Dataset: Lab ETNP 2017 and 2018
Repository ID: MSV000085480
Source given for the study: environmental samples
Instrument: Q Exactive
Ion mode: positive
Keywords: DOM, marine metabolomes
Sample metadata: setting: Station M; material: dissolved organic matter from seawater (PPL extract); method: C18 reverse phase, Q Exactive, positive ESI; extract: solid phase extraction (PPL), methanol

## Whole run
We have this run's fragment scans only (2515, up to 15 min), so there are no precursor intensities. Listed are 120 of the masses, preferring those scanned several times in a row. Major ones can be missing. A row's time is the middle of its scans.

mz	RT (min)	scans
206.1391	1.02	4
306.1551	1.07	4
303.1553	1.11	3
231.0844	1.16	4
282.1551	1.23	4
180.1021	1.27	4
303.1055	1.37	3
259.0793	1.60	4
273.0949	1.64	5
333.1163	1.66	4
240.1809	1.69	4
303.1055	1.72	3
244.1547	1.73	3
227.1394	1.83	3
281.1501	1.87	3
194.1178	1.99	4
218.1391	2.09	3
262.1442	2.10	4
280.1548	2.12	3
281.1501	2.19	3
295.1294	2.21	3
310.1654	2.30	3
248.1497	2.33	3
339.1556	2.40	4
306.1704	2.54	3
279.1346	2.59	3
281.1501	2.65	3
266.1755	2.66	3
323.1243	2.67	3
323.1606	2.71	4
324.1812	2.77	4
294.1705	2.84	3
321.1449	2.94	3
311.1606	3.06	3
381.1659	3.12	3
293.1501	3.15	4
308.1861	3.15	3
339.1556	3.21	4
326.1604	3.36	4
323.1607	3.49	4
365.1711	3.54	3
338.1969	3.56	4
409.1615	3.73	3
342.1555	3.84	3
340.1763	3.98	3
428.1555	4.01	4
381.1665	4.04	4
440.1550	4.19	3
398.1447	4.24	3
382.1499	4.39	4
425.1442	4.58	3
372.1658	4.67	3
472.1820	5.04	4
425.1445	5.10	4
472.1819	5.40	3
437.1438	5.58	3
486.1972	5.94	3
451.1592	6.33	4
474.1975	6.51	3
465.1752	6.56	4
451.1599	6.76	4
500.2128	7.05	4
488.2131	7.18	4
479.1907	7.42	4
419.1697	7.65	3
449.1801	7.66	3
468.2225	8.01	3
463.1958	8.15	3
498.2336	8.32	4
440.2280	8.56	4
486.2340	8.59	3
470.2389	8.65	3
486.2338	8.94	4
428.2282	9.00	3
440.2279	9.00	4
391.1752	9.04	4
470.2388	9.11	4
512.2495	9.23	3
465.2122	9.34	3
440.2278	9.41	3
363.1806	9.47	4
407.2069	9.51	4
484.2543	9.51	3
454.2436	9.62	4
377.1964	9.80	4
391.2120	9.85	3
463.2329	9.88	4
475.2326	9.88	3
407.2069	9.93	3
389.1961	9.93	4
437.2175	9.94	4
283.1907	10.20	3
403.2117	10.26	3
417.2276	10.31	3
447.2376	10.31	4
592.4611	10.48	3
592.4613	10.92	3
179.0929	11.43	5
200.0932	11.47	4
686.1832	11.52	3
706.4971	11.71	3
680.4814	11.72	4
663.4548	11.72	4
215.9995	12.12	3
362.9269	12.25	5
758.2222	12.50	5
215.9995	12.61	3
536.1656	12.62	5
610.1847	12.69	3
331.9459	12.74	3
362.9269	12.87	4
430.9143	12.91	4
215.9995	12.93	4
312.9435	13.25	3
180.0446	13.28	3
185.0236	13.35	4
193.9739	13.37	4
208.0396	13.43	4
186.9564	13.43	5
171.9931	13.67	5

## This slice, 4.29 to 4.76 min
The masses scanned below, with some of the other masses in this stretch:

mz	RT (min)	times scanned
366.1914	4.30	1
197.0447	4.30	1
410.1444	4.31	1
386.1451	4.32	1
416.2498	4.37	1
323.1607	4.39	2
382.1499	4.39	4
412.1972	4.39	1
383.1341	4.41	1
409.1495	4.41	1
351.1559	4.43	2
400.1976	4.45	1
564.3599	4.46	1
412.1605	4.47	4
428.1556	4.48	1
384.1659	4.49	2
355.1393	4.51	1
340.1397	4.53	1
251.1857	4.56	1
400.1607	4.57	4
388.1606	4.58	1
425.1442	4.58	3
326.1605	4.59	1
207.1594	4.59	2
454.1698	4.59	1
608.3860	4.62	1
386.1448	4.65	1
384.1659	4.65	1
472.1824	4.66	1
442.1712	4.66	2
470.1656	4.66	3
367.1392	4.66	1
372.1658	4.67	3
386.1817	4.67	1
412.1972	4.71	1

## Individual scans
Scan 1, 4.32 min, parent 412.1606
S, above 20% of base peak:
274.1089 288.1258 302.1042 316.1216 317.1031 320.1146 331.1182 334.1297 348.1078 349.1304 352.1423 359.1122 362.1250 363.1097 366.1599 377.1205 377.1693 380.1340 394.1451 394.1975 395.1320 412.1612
Best ion formula, uncertain: C19H26NO9+.
Peak assignments:
  274.1089: C15H16NO4+
  317.1031: C17H17O6+
  320.1146: C16H18NO6+ loss of C3H8O3
  331.1182: C18H19O6+
  334.1297: C17H20NO6+ loss of C2H6O3
  348.1078: C17H18NO7+
  359.1122: C19H19O7+ loss of 2 H2O + NH3
  362.1250: C18H20NO7+
  380.1340: C18H22NO8+ loss of CH4O
  412.1612: C19H26NO9+ (precursor)

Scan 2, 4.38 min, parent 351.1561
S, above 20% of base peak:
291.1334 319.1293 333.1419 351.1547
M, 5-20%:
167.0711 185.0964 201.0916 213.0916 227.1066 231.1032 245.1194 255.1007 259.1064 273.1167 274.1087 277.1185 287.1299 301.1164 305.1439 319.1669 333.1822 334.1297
Best ion formula, uncertain: C17H23N2O6+.
Peak assignments:
  167.0711: C9H11O3+
  185.0964: C13H13O+
  201.0916: C13H13O2+
  213.0916: C14H13O2+
  227.1066: C15H15O2+
  259.1064: C11H17NO6+•
  274.1087: C15H16NO4+ loss of C2H7NO2
  277.1185: C14H17N2O4+ loss of C3H6O2
  291.1334: C15H19N2O4+ loss of C2H4O2
  319.1293: C16H19N2O5+ loss of CH4O
  334.1297: C17H20NO6+ loss of NH3
  351.1547: C17H23N2O6+ (precursor)

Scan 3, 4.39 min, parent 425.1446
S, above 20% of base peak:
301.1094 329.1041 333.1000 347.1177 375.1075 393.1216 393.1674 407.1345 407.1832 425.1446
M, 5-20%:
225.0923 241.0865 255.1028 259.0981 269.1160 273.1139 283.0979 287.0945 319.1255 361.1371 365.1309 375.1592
Best ion formula, uncertain: C20H25O10+.

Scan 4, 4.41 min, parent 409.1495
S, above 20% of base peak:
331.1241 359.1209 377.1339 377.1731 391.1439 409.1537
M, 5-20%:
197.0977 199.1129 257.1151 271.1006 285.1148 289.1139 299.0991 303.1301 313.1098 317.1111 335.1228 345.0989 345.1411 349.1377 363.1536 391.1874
Not annotated.

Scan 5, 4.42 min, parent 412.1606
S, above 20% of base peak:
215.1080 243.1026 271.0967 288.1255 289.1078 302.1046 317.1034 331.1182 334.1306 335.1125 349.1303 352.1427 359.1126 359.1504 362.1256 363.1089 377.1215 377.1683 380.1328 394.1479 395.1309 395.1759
Best ion formula, uncertain: C19H26NO9+.

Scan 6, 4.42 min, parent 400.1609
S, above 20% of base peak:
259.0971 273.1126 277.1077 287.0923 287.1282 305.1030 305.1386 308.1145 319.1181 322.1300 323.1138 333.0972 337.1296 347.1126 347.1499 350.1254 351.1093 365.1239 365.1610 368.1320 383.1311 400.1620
Composition C18H26NO9+; not identified further.
Peak assignments:
  259.0971: C15H15O4+
  273.1126: C16H17O4+
  277.1077: C15H17O5+
  287.0923: C16H15O5+
  287.1282: C17H19O4+
  305.1030: C16H17O6+
  305.1386: C17H21O5+ loss of CH5NO4
  308.1145: C15H18NO6+ loss of C3H8O3
  319.1181: C17H19O6+
  322.1300: C16H20NO6+ loss of C2H6O3
  323.1138: C16H19O7+ loss of C2H7NO2
  333.0972: C17H17O7+
  337.1296: C17H21O7+ loss of CH5NO2
  347.1126: C18H19O7+ loss of 2 H2O + NH3
  350.1254: C17H20NO7+
  351.1093: C17H19O8+
  365.1239: C18H21O8+ loss of H2O + NH3
  400.1620: C18H26NO9+ (precursor)

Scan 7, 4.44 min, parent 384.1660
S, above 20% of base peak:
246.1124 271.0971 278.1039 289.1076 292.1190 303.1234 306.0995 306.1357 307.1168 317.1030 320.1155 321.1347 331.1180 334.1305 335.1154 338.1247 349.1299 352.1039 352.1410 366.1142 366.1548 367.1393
Tentative formulas, best first: C19H30NO3S2+, score 0.82. If right, neutral C19H29NO3S2, [M+H]+. If C19H30NO3S2+: fragments: 367.1393 C19H27O3S2+, 366.1548 C19H28NO2S2+, 352.1410 C18H26NO2S2+, 349.1299 C19H25O2S2+, 338.1247 C17H24NO2S2+, 334.1305 C18H24NOS2+, 331.1180 C19H23OS2+, 321.1347 C18H25OS2+, 320.1155 C17H22NOS2+, 317.1030 C18H21OS2+, 306.1357 C17H24NS2+, 306.0995 C16H20NOS2+, 303.1234 C18H23S2+, 292.1190 C16H22NS2+, 289.1076 C17H21S2+, 278.1039 C15H20NS2+, 246.1124 C14H16NO3+. Losses from the precursor: NH3 to 367.1393, H2O to 366.1548, CH4O to 352.1410, H2O + NH3 to 349.1299.

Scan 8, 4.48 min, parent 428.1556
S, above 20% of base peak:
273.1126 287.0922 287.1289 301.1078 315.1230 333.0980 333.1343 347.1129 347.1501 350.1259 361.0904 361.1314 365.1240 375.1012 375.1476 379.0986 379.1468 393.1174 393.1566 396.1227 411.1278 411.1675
Composition C19H26NO10+; not identified further.
Peak assignments:
  273.1126: C16H17O4+
  287.0922: C16H15O5+
  287.1289: C17H19O4+
  301.1078: C17H17O5+
  315.1230: C18H19O5+
  333.0980: C17H17O7+
  333.1343: C18H21O6+ loss of CH5NO4
  347.1129: C18H19O7+
  365.1240: C18H21O8+ loss of CH5NO2
  393.1174: C19H21O9+ loss of H2O + NH3
  411.1278: C19H23O10+ loss of NH3

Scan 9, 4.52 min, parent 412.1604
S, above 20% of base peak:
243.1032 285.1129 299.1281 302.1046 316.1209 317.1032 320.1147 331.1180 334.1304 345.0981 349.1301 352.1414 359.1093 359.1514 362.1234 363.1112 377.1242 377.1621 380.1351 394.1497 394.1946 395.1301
Best ion formula, uncertain: C19H26NO9+.
Peak assignments:
  285.1129: C17H17O4+
  299.1281: C18H19O4+
  317.1032: C17H17O6+
  320.1147: C16H18NO6+ loss of C3H8O3
  331.1180: C18H19O6+
  334.1304: C17H20NO6+ loss of C2H6O3
  345.0981: C18H17O7+
  349.1301: C18H21O7+ loss of CH5NO2
  362.1234: C18H20NO7+
  377.1242: C19H21O8+ loss of H2O + NH3
  380.1351: C18H22NO8+ loss of CH4O
  394.1497: C19H24NO8+ loss of H2O

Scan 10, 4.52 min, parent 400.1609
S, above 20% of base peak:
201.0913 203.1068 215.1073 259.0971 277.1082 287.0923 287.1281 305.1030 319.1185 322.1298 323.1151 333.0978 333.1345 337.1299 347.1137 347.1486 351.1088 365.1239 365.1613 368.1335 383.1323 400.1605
Composition C18H26NO9+; not identified further.
Peak assignments:
  201.0913: C13H13O2+
  203.1068: C13H15O2+
  215.1073: C14H15O2+
  259.0971: C15H15O4+
  277.1082: C15H17O5+
  287.0923: C16H15O5+
  287.1281: C17H19O4+
  305.1030: C16H17O6+
  319.1185: C17H19O6+
  322.1298: C16H20NO6+ loss of C2H6O3
  333.0978: C17H17O7+
  337.1299: C17H21O7+ loss of CH5NO2
  347.1137: C18H19O7+ loss of 2 H2O + NH3
  351.1088: C17H19O8+
  365.1239: C18H21O8+ loss of H2O + NH3
  368.1335: C17H22NO8+ loss of CH4O
  400.1605: C18H26NO9+ (precursor)

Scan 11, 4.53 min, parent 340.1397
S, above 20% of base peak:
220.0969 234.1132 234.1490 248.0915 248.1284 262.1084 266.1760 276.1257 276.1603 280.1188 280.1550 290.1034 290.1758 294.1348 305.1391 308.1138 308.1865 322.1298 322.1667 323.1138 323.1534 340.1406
Composition C16H22NO7+; not identified further.
Peak assignments:
  220.0969: C12H14NO3+
  234.1132: C13H16NO3+
  234.1490: C14H20NO2+
  248.0915: C13H14NO4+ loss of C3H8O3
  248.1284: C14H18NO3+ loss of C2H4O4
  262.1084: C14H16NO4+ loss of C2H6O3
  280.1188: C14H18NO5+ loss of C2H4O2
  290.1034: C15H16NO5+
  294.1348: C15H20NO5+ loss of CH2O2
  308.1138: C15H18NO6+ loss of CH4O
  322.1298: C16H20NO6+ loss of H2O
  323.1138: C16H19O7+ loss of NH3
  340.1406: C16H22NO7+ (precursor)

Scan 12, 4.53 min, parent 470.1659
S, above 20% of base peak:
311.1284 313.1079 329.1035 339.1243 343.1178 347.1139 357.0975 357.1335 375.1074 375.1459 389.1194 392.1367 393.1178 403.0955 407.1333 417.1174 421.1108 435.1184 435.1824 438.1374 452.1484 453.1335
Best ion formula, uncertain: C21H28NO11+.
Peak assignments:
  311.1284: C19H19O4+
  313.1079: C18H17O5+
  329.1035: C18H17O6+
  339.1243: C20H19O5+
  343.1178: C19H19O6+
  347.1139: C18H19O7+
  357.0975: C19H17O7+
  357.1335: C20H21O6+
  375.1074: C19H19O8+
  375.1459: C20H23O7+ loss of CH5NO4
  393.1178: C19H21O9+ loss of C2H7NO2
  407.1333: C20H23O9+ loss of CH5NO2
  417.1174: C21H21O9+ loss of 2 H2O + NH3

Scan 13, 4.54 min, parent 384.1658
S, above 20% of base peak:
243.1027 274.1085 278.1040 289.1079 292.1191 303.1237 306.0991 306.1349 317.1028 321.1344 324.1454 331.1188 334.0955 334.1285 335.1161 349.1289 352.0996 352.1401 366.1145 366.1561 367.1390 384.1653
Composition C18H26NO8+; not identified further.
Peak assignments:
  243.1027: C15H15O3+
  274.1085: C15H16NO4+
  289.1079: C16H17O5+
  292.1191: C15H18NO5+ loss of C3H8O3
  303.1237: C17H19O5+
  306.1349: C16H20NO5+ loss of C2H6O3
  317.1028: C17H17O6+
  321.1344: C17H21O6+ loss of CH5NO2
  324.1454: C16H22NO6+ loss of C2H4O2
  331.1188: C18H19O6+ loss of 2 H2O + NH3
  334.1285: C17H20NO6+
  349.1289: C18H21O7+ loss of H2O + NH3
  352.1401: C17H22NO7+ loss of CH4O
  366.1561: C18H24NO7+ loss of H2O
  367.1390: C18H23O8+ loss of NH3
  384.1653: C18H26NO8+ (precursor)

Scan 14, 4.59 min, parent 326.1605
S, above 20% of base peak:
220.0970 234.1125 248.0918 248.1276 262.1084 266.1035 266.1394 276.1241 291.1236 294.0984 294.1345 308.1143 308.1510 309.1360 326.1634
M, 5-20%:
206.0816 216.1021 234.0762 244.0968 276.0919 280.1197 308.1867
Losses from the precursor: H2O to 308.1510, CH4O to 294.1345, H2O + NH3 to 291.1236, C2H4O2 to 266.1394.

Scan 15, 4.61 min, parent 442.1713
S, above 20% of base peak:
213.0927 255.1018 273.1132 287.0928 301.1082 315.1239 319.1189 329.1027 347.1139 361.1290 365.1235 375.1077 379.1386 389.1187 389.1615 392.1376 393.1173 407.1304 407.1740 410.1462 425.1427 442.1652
Composition C20H28NO10+; not identified further.
Peak assignments:
  273.1132: C16H17O4+
  301.1082: C17H17O5+
  315.1239: C18H19O5+
  319.1189: C17H19O6+
  329.1027: C18H17O6+
  347.1139: C18H19O7+
  361.1290: C19H21O7+
  365.1235: C18H21O8+ loss of C2H7NO2
  375.1077: C19H19O8+
  379.1386: C19H23O8+ loss of CH5NO2
  393.1173: C19H21O9+
  410.1462: C19H24NO9+ loss of CH4O

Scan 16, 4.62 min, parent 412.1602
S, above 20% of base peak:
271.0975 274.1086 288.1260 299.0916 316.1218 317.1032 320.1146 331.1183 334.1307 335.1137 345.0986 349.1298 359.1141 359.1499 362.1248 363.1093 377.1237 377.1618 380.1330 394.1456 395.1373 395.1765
Best ion formula, uncertain: C19H26NO9+.
Peak assignments:
  271.0975: C16H15O4+
  274.1086: C15H16NO4+
  299.0916: C17H15O5+
  317.1032: C17H17O6+
  320.1146: C16H18NO6+ loss of C3H8O3
  331.1183: C18H19O6+
  335.1137: C17H19O7+ loss of C2H7NO2
  345.0986: C18H17O7+
  349.1298: C18H21O7+ loss of CH5NO2
  359.1141: C19H19O7+ loss of 2 H2O + NH3
  362.1248: C18H20NO7+
  363.1093: C18H19O8+
  377.1237: C19H21O8+ loss of H2O + NH3

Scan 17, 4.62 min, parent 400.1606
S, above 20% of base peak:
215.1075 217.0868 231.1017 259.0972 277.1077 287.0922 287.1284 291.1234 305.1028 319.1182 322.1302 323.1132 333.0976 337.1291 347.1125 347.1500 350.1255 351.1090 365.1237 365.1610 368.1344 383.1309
Composition C18H26NO9+; not identified further.
Peak assignments:
  215.1075: C14H15O2+
  217.0868: C13H13O3+
  231.1017: C14H15O3+
  259.0972: C15H15O4+
  277.1077: C15H17O5+
  287.0922: C16H15O5+
  287.1284: C17H19O4+
  291.1234: C16H19O5+
  305.1028: C16H17O6+
  319.1182: C17H19O6+
  322.1302: C16H20NO6+ loss of C2H6O3
  323.1132: C16H19O7+ loss of C2H7NO2
  333.0976: C17H17O7+
  337.1291: C17H21O7+ loss of CH5NO2
  347.1125: C18H19O7+ loss of 2 H2O + NH3
  351.1090: C17H19O8+
  365.1237: C18H21O8+ loss of H2O + NH3
  368.1344: C17H22NO8+ loss of CH4O

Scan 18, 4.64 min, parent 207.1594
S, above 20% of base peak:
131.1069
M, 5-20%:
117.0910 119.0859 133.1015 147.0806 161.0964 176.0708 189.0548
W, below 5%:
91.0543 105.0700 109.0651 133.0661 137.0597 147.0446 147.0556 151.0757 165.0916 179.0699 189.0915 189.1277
Likely formula C10H22O4 ([M+H]+, ion C10H23O4+). Class: Organooxygen compounds.
Peak assignments:
  105.0700: C8H9+
  117.0910: C6H13O2+ loss of C4H10O2
  119.0859: C9H11+
  131.1069: C7H15O2+ loss of C3H8O2

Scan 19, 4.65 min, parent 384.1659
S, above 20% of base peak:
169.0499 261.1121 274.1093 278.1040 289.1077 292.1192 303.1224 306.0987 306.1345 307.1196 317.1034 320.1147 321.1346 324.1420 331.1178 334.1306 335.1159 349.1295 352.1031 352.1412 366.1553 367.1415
Losses from the precursor: H2O to 366.1553, H2O + NH3 to 349.1295. Low-mass fragments fit 169.0499 C8H9O4+.

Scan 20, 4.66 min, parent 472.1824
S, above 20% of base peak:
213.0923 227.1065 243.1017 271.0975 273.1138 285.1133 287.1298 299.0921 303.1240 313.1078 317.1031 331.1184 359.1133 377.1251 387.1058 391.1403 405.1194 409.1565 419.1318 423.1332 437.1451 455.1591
Composition C21H30NO11+; not identified further.
Peak assignments:
  213.0923: C14H13O2+
  227.1065: C15H15O2+
  243.1017: C15H15O3+
  287.1298: C20H17NO+•
  303.1240: C17H19O5+
  313.1078: C18H17O5+
  331.1184: C18H19O6+
  359.1133: C19H19O7+
  377.1251: C19H21O8+
  391.1403: C20H23O8+
  405.1194: C20H21O9+
  437.1451: C21H25O10+ loss of H2O + NH3

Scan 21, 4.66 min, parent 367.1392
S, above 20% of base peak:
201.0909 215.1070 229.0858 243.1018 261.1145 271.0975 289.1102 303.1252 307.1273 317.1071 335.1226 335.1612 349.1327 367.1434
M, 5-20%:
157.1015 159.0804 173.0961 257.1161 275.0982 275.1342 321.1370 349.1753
Low-mass fragments fit 157.1015 C12H13+.

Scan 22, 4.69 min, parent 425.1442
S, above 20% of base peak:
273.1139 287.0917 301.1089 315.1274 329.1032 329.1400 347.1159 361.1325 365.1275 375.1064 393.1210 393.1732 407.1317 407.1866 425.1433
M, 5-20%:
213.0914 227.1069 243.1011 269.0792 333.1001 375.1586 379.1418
Likely formula C20H24O10 ([M+H]+, ion C20H25O10+).

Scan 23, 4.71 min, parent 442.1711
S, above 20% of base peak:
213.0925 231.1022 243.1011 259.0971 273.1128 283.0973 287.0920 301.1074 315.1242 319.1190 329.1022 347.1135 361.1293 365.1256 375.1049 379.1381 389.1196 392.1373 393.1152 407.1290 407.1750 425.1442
Likely formula C20H24O10 ([M+NH4]+, ion C20H28NO10+).
Peak assignments:
  231.1022: C14H15O3+
  243.1011: C15H15O3+
  259.0971: C15H15O4+
  273.1128: C16H17O4+
  283.0973: C17H15O4+
  301.1074: C17H17O5+
  315.1242: C18H19O5+
  319.1190: C17H19O6+
  329.1022: C18H17O6+
  347.1135: C18H19O7+
  361.1293: C19H21O7+
  379.1381: C19H23O8+ loss of CH5NO2
  425.1442: C20H25O10+ loss of NH3

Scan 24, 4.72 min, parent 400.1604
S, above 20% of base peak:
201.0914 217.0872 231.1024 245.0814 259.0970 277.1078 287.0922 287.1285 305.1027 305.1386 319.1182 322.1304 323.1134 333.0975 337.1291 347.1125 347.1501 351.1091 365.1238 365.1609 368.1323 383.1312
Composition C18H26NO9+; not identified further.
Peak assignments:
  201.0914: C13H13O2+
  217.0872: C13H13O3+
  231.1024: C14H15O3+
  259.0970: C15H15O4+
  277.1078: C15H17O5+
  287.0922: C16H15O5+
  287.1285: C17H19O4+
  305.1027: C16H17O6+
  305.1386: C17H21O5+ loss of CH5NO4
  319.1182: C17H19O6+
  323.1134: C16H19O7+ loss of C2H7NO2
  333.0975: C17H17O7+
  337.1291: C17H21O7+ loss of CH5NO2
  347.1125: C18H19O7+ loss of 2 H2O + NH3
  351.1091: C17H19O8+
  365.1238: C18H21O8+ loss of H2O + NH3

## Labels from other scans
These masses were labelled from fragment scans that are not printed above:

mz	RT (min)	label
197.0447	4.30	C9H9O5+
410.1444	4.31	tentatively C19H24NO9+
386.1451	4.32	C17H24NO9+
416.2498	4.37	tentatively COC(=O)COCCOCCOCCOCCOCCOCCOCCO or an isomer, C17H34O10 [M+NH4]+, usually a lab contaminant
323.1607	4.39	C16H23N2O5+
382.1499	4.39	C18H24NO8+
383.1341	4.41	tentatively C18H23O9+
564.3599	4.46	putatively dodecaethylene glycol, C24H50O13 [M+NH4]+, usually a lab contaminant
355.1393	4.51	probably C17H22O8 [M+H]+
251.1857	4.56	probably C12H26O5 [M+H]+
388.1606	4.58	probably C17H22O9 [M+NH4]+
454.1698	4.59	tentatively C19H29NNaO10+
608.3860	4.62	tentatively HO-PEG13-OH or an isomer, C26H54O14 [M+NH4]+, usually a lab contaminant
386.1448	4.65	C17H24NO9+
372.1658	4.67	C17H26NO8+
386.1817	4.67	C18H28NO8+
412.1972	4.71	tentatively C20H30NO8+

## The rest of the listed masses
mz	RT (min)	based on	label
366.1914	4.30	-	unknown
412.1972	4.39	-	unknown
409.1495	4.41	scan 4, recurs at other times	unknown (perhaps background, or a peak's tail)
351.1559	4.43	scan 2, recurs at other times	tentatively C17H23N2O6+ (perhaps background, or a peak's tail)
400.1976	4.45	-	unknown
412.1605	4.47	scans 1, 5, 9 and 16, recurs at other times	tentatively C19H26NO9+ (perhaps background, or a peak's tail)
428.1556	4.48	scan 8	C19H26NO10+
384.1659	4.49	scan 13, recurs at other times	C18H26NO8+ (perhaps background, or a peak's tail)
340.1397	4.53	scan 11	C16H22NO7+
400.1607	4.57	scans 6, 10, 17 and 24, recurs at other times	C18H26NO9+ (perhaps background, or a peak's tail)
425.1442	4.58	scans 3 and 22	probably C20H24O10 [M+H]+
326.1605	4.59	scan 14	unknown
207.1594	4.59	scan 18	probably C10H22O4 [M+H]+
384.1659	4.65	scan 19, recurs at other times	unknown (perhaps background, or a peak's tail)
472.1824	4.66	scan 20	C21H30NO11+
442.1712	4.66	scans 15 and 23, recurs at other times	probably C20H24O10 [M+NH4]+ (perhaps background, or a peak's tail)
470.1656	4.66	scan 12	tentatively C21H28NO11+
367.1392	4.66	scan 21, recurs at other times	unknown (perhaps background, or a peak's tail)